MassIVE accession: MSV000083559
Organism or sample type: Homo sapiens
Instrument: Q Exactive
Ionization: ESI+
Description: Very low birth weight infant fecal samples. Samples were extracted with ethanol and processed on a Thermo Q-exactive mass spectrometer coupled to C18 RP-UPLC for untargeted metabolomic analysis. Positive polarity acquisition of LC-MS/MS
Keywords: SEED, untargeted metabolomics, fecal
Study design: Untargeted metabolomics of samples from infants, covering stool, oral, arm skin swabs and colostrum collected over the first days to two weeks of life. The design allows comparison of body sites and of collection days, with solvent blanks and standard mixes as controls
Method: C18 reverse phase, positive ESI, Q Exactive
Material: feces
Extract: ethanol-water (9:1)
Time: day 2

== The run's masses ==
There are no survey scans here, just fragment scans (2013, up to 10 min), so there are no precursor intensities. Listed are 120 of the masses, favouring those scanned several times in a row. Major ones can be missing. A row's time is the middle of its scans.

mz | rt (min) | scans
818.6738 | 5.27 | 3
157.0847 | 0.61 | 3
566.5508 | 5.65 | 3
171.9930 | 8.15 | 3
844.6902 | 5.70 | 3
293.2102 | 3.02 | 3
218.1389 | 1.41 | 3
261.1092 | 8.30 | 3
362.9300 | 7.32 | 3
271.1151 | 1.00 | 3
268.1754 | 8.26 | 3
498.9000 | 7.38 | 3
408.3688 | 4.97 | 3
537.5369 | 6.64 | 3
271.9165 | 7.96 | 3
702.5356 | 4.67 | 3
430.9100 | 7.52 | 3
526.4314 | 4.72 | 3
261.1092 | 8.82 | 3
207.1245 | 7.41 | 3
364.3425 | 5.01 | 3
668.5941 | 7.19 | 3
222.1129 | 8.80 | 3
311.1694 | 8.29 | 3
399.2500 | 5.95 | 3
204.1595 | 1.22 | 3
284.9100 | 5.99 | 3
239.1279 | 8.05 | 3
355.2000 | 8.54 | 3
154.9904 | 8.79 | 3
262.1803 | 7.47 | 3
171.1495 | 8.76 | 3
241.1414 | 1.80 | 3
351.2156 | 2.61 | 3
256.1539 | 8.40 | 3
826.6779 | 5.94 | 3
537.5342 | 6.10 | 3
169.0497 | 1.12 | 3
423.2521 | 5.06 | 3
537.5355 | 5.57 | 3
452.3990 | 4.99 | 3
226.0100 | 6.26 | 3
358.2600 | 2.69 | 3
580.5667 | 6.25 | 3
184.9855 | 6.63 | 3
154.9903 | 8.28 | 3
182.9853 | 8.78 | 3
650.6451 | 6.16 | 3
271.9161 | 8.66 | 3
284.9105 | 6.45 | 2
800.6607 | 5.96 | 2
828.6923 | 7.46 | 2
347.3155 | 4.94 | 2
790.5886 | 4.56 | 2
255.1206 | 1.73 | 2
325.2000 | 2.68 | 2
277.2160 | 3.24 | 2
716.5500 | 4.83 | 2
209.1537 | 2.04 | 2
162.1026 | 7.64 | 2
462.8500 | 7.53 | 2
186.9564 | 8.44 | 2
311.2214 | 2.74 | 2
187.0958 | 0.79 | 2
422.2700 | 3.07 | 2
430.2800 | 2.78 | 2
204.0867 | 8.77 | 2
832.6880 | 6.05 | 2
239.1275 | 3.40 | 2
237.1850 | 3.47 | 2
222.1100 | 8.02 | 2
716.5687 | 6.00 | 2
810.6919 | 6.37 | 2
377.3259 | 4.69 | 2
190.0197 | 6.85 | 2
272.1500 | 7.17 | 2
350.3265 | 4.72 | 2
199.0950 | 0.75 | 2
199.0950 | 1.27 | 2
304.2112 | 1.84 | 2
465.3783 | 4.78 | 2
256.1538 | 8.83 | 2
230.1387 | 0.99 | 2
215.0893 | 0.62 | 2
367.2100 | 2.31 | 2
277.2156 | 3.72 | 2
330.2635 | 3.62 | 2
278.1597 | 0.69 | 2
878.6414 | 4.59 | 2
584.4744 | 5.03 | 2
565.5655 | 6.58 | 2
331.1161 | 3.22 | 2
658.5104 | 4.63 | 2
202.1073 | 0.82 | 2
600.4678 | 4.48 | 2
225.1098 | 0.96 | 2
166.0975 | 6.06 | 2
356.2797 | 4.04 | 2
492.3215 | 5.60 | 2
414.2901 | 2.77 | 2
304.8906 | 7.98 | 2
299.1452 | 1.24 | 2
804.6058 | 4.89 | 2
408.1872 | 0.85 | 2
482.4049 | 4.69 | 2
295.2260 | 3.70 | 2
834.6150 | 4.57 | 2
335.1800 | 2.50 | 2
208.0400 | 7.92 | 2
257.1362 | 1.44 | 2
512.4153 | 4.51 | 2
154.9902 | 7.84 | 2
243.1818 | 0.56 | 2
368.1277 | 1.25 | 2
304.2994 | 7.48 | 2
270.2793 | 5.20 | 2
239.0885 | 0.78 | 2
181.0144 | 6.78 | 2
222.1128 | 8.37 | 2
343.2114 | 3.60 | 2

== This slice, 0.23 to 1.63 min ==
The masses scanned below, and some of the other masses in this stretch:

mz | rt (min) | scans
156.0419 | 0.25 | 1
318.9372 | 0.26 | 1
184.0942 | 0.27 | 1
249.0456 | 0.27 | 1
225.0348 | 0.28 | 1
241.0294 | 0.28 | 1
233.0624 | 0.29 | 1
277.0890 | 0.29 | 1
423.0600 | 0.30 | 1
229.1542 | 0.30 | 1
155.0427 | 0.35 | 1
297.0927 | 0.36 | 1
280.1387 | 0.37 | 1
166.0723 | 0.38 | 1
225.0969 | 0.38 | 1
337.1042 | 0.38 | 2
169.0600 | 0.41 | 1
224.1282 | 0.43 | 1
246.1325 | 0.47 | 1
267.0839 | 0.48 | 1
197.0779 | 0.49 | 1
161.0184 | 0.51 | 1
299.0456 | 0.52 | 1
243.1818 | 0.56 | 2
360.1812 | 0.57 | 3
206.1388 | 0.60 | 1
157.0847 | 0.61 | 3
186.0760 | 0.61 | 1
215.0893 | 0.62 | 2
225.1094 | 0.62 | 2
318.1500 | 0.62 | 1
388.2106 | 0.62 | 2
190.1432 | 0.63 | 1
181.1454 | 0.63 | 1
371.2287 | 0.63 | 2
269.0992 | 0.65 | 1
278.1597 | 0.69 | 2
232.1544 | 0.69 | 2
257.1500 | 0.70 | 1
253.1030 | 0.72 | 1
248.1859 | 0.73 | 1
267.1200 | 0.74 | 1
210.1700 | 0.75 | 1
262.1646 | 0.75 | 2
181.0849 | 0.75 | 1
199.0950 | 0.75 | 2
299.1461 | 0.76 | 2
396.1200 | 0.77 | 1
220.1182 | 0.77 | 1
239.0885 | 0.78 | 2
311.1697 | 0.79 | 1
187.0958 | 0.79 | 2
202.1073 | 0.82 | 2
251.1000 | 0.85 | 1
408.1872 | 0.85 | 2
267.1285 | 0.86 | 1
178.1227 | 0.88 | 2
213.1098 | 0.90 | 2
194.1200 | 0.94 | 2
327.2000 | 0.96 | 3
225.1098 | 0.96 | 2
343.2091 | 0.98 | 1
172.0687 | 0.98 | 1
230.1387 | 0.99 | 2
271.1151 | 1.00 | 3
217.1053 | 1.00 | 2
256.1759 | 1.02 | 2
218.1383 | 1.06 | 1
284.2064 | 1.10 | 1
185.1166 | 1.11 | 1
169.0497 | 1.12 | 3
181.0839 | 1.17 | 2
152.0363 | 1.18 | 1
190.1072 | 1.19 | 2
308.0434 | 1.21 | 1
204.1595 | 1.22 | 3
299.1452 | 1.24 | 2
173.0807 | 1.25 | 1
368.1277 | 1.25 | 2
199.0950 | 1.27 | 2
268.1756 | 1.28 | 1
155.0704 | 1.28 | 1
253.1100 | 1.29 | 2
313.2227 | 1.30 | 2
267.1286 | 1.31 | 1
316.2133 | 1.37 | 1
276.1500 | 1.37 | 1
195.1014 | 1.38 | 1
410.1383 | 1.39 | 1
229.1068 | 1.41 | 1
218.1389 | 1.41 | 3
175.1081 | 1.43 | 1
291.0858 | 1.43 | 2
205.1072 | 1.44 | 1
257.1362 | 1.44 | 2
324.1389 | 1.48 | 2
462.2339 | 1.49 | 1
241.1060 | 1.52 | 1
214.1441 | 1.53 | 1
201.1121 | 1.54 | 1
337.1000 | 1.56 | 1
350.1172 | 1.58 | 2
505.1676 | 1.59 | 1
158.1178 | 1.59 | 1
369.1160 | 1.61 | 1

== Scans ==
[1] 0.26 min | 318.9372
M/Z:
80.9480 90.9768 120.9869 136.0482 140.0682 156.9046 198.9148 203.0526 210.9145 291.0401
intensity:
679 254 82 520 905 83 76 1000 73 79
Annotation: Reads as inorganic or metal-containing ion. A better scan would help confirm this. Confidence 0.77.

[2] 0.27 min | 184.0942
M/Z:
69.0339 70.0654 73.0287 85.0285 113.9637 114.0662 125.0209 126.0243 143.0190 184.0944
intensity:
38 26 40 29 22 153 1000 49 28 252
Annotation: [M+Na]+ of C7H15NO3, probably Carnitine, C[N+](C)(C)CC(O)CC(=O)O. A better scan would help confirm this. Confidence 0.72.
Peaks:
125.0209: C4H6NaO3+
184.0944: C7H15NNaO3+ precursor
Possible structures for C7H16NO3 [M+Na]+ (probability):
Carnitine, C[N+](C)(C)CC(O)CC(=O)O: 0.72
something else: 0.28

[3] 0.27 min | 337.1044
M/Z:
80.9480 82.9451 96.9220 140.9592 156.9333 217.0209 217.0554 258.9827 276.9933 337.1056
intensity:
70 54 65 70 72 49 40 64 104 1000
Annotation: Unknown.

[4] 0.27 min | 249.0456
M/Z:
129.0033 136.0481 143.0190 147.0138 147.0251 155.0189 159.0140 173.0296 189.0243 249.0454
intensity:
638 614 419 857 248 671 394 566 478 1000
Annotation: Losses from the precursor: C2H4O2 to 189.0243.

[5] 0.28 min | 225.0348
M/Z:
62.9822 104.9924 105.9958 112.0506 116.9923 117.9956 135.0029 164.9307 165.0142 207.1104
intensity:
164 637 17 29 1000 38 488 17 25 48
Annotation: Losses from the precursor: C6H10O5 to 62.9822. Candidate ion formulas, none certain: C7H14O4PS+ 0.10.

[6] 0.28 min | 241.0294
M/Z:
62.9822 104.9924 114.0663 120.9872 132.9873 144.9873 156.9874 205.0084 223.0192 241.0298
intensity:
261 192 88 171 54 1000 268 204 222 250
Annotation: Ion formula probably C17H5O2+. May be an in-source fragment. Some main peaks are unassigned, so the spectrum may be mixed.

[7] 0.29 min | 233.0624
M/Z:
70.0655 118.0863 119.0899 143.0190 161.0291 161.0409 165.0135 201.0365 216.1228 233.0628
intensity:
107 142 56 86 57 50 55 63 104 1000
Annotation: Losses from the precursor: CH4O to 201.0365.

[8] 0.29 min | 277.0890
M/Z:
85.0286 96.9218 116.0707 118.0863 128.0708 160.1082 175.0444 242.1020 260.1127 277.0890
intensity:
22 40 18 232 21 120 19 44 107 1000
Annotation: Composition C9H18NaO8+; not identified further. A better scan would help confirm this.

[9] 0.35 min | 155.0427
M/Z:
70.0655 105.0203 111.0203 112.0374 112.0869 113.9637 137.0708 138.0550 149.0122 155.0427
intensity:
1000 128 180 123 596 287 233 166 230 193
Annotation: Ion formula probably C4H8N2NaO3+. The call may need more than this one scan.

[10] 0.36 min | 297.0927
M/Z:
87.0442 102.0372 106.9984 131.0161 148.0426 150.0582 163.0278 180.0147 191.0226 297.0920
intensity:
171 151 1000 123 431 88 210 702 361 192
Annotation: Formula C10H20N2O4S2, ion [M+H]+. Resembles Penicillamine disulfide (CC(C)(SSC(C)(C)C(N)C(=O)O)C(N)C(=O)O) but not peak for peak; possibly an isomer. (Organic acids and derivatives > Carboxylic acids and derivatives).
Peaks:
102.0372: C4H8NS+
106.9984: C3H7S2+
131.0161: C5H7O2S+
148.0426: C5H10NO2S+
150.0582: C5H12NO2S+
180.0147: C5H10NO2S2+
297.0920: C10H21N2O4S2+ precursor

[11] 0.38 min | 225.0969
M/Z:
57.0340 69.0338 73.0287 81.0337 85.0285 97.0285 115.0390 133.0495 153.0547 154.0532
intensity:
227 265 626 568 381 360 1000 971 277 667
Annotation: Likely formula C8H16O7 ([M+H]+, ion C8H17O7+). Confidence 0.95.
Peaks:
57.0340: C3H5O+
69.0338: C4H5O+
73.0287: C3H5O2+
81.0337: C5H5O+
85.0285: C4H5O2+
97.0285: C5H5O2+
115.0390: C5H7O3+
133.0495: C5H9O4+
153.0547: C8H9O3+
Possible structures for C8H16O7 [M+H]+ (probability):
ethyl (2R,3S,4R,5R)-2,3,4,5,6-pentahydroxyhexanoate, CCOC(=O)C(O)C(O)C(O)C(O)CO (in silico): 0.14
3-ethylperoxy-2,4,5,6-tetrahydroxyhexanal, CCOOC(C(O)C=O)C(O)C(O)CO: 0.03
CCOCC(O)C(O)C(O)C(O)C(=O)O (in silico): 0.03
something else: 0.80

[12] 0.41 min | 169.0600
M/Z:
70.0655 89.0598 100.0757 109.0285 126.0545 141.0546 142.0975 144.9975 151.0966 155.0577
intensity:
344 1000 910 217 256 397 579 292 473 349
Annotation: Ion formula probably C7H9N2O3+. The call may need more than this one scan.

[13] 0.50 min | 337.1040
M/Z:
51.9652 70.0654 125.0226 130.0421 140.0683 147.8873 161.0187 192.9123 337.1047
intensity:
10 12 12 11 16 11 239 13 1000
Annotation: Ion formula probably C18H18NaO5+. A better scan would help confirm this.

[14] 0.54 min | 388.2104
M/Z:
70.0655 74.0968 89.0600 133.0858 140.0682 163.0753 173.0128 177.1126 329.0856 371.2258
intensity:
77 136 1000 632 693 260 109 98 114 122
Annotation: Ion formula probably C22H30NO5+. Confidence 0.64.
Peaks:
70.0655: C4H8N+
74.0968: C4H12N+
163.0753: C10H11O2+

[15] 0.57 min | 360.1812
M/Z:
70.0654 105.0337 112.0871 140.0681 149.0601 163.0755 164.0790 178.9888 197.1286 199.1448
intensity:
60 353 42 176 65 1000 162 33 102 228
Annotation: Composition C20H26NO5+; not identified further. A better scan would help confirm this. Confidence 0.96.
Peaks:
70.0654: C4H8N+
105.0337: C7H5O+
149.0601: C9H9O2+
163.0755: C10H11O2+

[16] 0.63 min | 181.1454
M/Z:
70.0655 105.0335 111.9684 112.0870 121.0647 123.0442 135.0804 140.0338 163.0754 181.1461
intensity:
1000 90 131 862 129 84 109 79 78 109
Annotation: Ion formula probably C9H17N4+. The call may need more than this one scan. Confidence 0.84.
Peaks:
70.0655: C4H8N+
112.0870: C5H10N3+
181.1461: C9H17N4+ precursor

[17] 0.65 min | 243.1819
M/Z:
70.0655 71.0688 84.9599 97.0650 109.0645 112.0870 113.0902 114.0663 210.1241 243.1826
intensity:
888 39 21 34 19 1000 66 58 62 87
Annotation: Low-mass fragments fit 70.0655 C4H8N+. Candidate ion formulas, none certain: C11H23N4O2+ 0.42.

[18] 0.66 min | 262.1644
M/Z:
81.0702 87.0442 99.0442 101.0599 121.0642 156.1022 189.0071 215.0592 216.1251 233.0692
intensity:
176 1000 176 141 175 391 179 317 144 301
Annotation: Ion formula probably C12H24NO5+. Confidence 0.70.
Peaks:
81.0702: C6H9+
87.0442: C4H7O2+
99.0442: C5H7O2+
101.0599: C5H9O2+
121.0642: C8H9O+
156.1022: C8H14NO2+

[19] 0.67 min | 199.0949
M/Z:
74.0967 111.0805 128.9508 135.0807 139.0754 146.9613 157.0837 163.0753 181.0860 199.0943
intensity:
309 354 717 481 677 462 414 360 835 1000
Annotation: Losses from the precursor: C2H2O to 157.0837. Low-mass fragments fit 135.0807 C9H11O+.

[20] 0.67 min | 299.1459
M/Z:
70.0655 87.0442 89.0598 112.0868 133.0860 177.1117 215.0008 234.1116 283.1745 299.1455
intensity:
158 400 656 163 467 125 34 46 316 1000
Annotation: Low-mass fragments fit 112.0868 C5H10N3+, 89.0598 C4H9O2+, 87.0442 C4H7O2+, 70.0655 C4H8N+. Candidate ion formulas, none certain: C11H19N6O4+ 0.23.

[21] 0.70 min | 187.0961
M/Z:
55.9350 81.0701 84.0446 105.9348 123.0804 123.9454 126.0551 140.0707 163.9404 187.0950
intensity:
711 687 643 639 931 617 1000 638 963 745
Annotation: Losses from the precursor: CH2O2 + H2O to 123.0804. Low-mass fragments fit 81.0701 C6H9+.

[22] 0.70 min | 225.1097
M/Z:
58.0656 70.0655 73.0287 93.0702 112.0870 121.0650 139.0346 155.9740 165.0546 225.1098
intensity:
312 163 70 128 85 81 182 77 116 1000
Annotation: Low-mass fragments fit 73.0287 C3H5O2+, 70.0655 C4H8N+, 58.0656 C3H8N+.

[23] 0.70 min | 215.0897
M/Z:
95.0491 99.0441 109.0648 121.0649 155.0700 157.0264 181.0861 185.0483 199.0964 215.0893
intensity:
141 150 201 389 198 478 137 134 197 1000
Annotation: No confident match or formula.

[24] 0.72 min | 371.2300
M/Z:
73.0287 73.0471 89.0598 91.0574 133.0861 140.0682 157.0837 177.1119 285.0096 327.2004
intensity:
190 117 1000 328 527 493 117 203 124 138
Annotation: Tentatively Octaethylene glycol, OCCOCCOCCOCCOCCOCCOCCOCCO (C16H34O9, [M+H]+). Confidence 0.50. Class: Organooxygen compounds.
Peaks:
73.0287: C3H5O2+
89.0598: C4H9O2+
133.0861: C6H13O3+
177.1119: C8H17O4+
327.2004: C14H31O8+
Possible structures for C16H34O9 [M+H]+ (probability):
Octaethylene glycol, OCCOCCOCCOCCOCCOCCOCCOCCO: 0.50
something else: 0.50

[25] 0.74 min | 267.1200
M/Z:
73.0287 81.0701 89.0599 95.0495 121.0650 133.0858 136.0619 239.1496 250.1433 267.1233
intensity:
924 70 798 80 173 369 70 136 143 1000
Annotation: Low-mass fragments fit 95.0495 C6H7O+, 89.0599 C4H9O2+, 81.0701 C6H9+, 73.0287 C3H5O2+.

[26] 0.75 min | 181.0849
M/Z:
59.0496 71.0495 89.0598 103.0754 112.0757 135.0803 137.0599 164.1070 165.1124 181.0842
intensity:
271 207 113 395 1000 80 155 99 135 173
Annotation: Composition C10H13O3+; not identified further. A better scan would help confirm this.

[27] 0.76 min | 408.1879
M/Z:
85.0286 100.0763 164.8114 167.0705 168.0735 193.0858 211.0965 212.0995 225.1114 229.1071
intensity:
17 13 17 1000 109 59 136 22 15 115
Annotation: [M+NH4]+ of C17H26O10; a weak lead is COc1cc(CC(O)CO)cc(OC)c1OC1OC(CO)C(O)C(O)C1O or something close to it. Confidence 0.53.
Peaks:
167.0705: C9H11O3+
193.0858: C11H13O3+
211.0965: C11H15O4+
229.1071: C11H17O5+

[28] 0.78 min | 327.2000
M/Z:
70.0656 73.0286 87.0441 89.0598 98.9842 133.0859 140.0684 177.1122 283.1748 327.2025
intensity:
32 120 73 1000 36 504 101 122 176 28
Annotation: Tentatively heptaethylene glycol, OCCOCCOCCOCCOCCOCCOCCO (C14H30O8, [M+H]+). Confidence 0.58. Class: Organooxygen compounds.
Peaks:
73.0286: C3H5O2+
87.0441: C4H7O2+
89.0598: C4H9O2+
133.0859: C6H13O3+
177.1122: C8H17O4+
283.1748: C12H27O7+
327.2025: C14H31O8+ precursor
Possible structures for C14H30O8 [M+H]+ (probability):
heptaethylene glycol, OCCOCCOCCOCCOCCOCCOCCO: 0.58
something else: 0.42

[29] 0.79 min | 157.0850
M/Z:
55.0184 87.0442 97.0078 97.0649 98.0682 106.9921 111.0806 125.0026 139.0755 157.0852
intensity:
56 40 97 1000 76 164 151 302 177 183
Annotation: Ion formula probably C8H13O3+. A better scan would help confirm this. Confidence 0.73.
Peaks:
55.0184: C3H3O+
87.0442: C4H7O2+
97.0649: C6H9O+
111.0806: C7H11O+
139.0755: C8H11O2+
157.0852: C8H13O3+ precursor

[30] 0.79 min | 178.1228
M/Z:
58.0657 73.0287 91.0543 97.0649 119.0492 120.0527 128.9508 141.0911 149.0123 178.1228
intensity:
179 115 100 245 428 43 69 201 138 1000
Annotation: Likely formula C11H16NO ([M]+, ion C11H16NO+). Confidence 0.81.
Peaks:
58.0657: C3H8N+
91.0543: C7H7+
97.0649: C6H9O+
119.0492: C8H7O+
178.1228: C11H16NO+ precursor
Possible structures for C11H16NO [M]+ (probability):
trimethyl(phenacyl)azanium, C[N+](C)(C)CC(=O)c1ccccc1: 0.48
something else: 0.52

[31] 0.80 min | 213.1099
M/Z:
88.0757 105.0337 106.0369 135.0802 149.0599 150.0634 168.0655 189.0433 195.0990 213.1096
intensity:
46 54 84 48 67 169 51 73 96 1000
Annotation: Losses from the precursor: H2O to 195.0990. Low-mass fragments fit 88.0757 C4H10NO+.

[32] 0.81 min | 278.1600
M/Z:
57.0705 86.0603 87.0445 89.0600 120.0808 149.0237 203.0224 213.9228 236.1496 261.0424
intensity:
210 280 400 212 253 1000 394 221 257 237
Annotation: Ion formula probably C12H24NO6+. Confidence 0.59.
Peaks:
57.0705: C4H9+
86.0603: C4H8NO+
87.0445: C4H7O2+
89.0600: C4H9O2+
120.0808: C8H10N+
149.0237: C8H5O3+
236.1496: C10H22NO5+

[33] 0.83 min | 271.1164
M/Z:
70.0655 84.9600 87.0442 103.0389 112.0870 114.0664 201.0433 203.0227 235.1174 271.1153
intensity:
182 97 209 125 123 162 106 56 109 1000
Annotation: Low-mass fragments fit 103.0389 C4H7O3+, 87.0442 C4H7O2+, 70.0655 C4H8N+.

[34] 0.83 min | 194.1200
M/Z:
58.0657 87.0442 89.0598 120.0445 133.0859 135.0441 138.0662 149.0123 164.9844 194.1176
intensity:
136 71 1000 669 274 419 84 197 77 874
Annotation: Likely formula C11H15NO2 ([M+H]+, ion C11H16NO2+). Confidence 0.83.
Peaks:
58.0657: C3H8N+
87.0442: C4H7O2+
120.0445: C7H6NO+
135.0441: C8H7O2+
194.1176: C11H16NO2+ precursor

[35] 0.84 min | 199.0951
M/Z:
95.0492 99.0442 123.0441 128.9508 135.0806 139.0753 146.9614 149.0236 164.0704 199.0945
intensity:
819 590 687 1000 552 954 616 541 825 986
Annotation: Losses from the precursor: C2H4O2 to 139.0753.

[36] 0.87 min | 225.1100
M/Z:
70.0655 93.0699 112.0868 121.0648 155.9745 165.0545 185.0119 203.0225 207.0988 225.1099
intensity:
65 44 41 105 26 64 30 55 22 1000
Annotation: Losses from the precursor: H2O to 207.0988. Low-mass fragments fit 70.0655 C4H8N+.

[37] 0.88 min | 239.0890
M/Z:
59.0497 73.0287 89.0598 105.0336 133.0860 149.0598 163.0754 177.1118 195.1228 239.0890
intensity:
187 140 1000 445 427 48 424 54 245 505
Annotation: Ion formula probably C10H16NaO5+. A better scan would help confirm this. Confidence 0.80.
Peaks:
59.0497: C3H7O+
73.0287: C3H5O2+
89.0598: C4H9O2+
105.0336: C7H5O+
133.0860: C6H13O3+
149.0598: C9H9O2+
163.0754: C10H11O2+
239.0890: C10H16NaO5+ precursor

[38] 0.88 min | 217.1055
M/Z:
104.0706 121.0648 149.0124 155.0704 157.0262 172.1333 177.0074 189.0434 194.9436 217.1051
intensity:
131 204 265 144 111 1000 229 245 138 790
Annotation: Ion formula probably C9H14N4NaO+. A better scan would help confirm this. Some main peaks are unassigned, so the spectrum may be mixed.

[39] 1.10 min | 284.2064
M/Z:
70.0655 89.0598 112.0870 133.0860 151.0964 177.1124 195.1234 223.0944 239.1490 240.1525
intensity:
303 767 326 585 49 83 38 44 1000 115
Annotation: Composition C12H30NO6+; not identified further. Confidence 0.98. Class: Organooxygen compounds.
Peaks:
89.0598: C4H9O2+
133.0860: C6H13O3+
151.0964: C6H15O4+
239.1490: C10H23O6+

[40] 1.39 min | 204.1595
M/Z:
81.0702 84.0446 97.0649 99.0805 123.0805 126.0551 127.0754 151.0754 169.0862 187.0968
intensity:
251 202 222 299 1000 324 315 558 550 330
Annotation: Composition C10H22NO3+; not identified further. Confidence 0.98.
Peaks:
81.0702: C6H9+
97.0649: C6H9O+
99.0805: C6H11O+
123.0805: C8H11O+
127.0754: C7H11O2+

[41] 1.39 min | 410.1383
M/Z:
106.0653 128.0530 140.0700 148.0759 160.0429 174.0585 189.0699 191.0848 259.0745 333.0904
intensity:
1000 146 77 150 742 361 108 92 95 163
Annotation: Likely formula C18H23N3O6S ([M+H]+, ion C18H24N3O6S+). Confidence 0.98. Class: Carboxylic acids and derivatives.
Peaks:
106.0653: C7H8N+
128.0530: C6H10NS+
140.0700: C7H10NO2+
148.0759: C9H10NO+
160.0429: C6H10NO2S+
174.0585: C7H12NO2S+
259.0745: C10H15N2O4S+
333.0904: C16H17N2O4S+
Possible structures for C18H23N3O6S [M+H]+ (probability):
CC(=O)N1C(C(NC(=O)C(N)c2ccccc2)C(=O)O)SC(C)(C)C1C(=O)O (in silico): 0.07
CC(=O)NC(C(=O)NC(C(=O)O)C1NC(C(=O)O)C(C)(C)S1)c1ccccc1 (in silico): 0.04
something else: 0.89

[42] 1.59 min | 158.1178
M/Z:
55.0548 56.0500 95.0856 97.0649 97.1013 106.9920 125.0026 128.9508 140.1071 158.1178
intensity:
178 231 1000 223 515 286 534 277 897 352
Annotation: Composition C8H16NO2+; not identified further. Confidence 0.99.
Peaks:
55.0548: C4H7+
56.0500: C3H6N+
95.0856: C7H11+
97.0649: C6H9O+
97.1013: C7H13+
140.1071: C8H14NO+
158.1178: C8H16NO2+ precursor

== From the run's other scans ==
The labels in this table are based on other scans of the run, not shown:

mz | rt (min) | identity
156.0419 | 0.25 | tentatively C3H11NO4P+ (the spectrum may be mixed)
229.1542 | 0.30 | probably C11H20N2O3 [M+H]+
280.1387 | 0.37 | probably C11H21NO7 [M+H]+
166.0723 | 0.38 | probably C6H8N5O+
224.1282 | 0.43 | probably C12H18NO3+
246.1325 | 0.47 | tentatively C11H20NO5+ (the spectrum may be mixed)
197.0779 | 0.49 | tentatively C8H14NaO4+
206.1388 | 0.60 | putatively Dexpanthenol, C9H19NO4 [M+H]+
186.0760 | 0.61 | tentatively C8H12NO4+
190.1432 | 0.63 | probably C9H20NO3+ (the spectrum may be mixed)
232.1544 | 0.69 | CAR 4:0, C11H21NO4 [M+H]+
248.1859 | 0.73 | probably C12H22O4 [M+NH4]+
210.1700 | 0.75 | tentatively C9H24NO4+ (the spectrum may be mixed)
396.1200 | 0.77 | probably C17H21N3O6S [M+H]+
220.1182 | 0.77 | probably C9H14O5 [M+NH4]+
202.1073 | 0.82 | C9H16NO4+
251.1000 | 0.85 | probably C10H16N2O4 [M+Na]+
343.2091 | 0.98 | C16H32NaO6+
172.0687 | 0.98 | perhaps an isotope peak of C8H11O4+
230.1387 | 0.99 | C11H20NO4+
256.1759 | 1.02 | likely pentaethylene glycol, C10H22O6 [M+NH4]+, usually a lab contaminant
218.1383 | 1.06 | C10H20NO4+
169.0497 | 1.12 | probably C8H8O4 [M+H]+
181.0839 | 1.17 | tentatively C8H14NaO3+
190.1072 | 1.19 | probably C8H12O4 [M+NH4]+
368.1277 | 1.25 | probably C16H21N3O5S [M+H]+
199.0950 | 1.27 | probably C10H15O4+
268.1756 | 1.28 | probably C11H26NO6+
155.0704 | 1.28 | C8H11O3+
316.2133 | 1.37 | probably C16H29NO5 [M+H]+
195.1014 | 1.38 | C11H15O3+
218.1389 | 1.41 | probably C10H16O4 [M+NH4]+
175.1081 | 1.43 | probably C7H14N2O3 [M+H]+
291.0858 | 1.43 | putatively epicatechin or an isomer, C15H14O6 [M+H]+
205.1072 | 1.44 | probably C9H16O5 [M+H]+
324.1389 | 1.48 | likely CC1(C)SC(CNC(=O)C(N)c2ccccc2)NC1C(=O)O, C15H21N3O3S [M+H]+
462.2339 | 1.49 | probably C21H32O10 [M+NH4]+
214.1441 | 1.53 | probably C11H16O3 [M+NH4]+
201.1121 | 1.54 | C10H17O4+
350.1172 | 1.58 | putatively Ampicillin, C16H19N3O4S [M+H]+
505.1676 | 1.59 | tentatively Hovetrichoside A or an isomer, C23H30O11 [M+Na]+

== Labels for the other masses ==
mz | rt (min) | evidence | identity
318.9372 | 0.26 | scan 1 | probably an inorganic or metal-containing ion
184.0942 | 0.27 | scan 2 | likely Carnitine, C7H15NO3 [M+Na]+
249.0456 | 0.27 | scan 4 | no label
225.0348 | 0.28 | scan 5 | no label
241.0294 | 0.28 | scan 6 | tentatively C17H5O2+ (the spectrum may be mixed)
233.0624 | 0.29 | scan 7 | no label
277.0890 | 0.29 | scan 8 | probably C9H18NaO8+
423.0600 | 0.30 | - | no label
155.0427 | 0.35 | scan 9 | tentatively C4H8N2NaO3+
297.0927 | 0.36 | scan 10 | tentatively Penicillamine disulfide or an isomer, C10H20N2O4S2 [M+H]+
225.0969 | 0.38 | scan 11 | probably C8H16O7 [M+H]+
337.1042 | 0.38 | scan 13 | tentatively C18H18NaO5+
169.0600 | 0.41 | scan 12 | tentatively C7H9N2O3+
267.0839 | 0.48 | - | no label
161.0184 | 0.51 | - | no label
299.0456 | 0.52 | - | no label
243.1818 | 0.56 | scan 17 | no label
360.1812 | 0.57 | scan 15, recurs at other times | probably C20H26NO5+ (perhaps background, or a peak's tail)
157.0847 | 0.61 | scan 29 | tentatively C8H13O3+
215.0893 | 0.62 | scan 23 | no label
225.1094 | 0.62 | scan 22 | no label
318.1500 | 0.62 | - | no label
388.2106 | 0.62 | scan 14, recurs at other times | tentatively C22H30NO5+ (perhaps background, or a peak's tail)
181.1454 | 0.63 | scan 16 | tentatively C9H17N4+
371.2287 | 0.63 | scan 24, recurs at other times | tentatively Octaethylene glycol, C16H34O9 [M+H]+, usually a lab contaminant (perhaps background, or a peak's tail)
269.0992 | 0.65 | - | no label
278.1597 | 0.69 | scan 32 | tentatively C12H24NO6+
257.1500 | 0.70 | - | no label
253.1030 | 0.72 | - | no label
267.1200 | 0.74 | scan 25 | no label
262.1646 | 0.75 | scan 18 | tentatively C12H24NO5+
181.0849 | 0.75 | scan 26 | probably C10H13O3+
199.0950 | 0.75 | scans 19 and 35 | no label
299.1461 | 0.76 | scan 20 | no label
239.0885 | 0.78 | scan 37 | tentatively C10H16NaO5+
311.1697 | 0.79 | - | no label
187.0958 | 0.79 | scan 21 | no label
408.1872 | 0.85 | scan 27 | tentatively COc1cc(CC(O)CO)cc(OC)c1OC1OC(CO)C(O)C(O)C1O or an isomer, C17H26O10 [M+NH4]+
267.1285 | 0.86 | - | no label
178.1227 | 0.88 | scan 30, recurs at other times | probably C11H16NO [M]+ (perhaps background, or a peak's tail)
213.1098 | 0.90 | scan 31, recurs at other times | no label (perhaps background, or a peak's tail)
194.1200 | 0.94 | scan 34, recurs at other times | probably C11H15NO2 [M+H]+ (perhaps background, or a peak's tail)
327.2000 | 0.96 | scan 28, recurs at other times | tentatively heptaethylene glycol, C14H30O8 [M+H]+, usually a lab contaminant (perhaps background, or a peak's tail)
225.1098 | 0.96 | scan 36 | no label
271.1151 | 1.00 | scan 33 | no label
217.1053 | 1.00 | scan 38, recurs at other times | tentatively C9H14N4NaO+ (the spectrum may be mixed) (perhaps background, or a peak's tail)
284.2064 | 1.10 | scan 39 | C12H30NO6+
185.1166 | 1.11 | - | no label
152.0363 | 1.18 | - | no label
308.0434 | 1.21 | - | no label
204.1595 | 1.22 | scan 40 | C10H22NO3+
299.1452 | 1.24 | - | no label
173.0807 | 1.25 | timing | probably [M+H]+ of the molecule that gives 190.1072 (C8H12O4)
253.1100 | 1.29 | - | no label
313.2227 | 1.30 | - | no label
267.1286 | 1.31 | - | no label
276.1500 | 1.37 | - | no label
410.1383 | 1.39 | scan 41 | probably C18H23N3O6S [M+H]+
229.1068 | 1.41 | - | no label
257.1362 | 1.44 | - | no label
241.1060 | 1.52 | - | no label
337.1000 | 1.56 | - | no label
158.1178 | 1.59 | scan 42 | C8H16NO2+
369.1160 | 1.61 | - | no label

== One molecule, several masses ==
- At 1.19 min, 2 masses probably come from one molecule, C8H12O4: 190.1072 [M+NH4]+ and 173.0807 [M+H]+.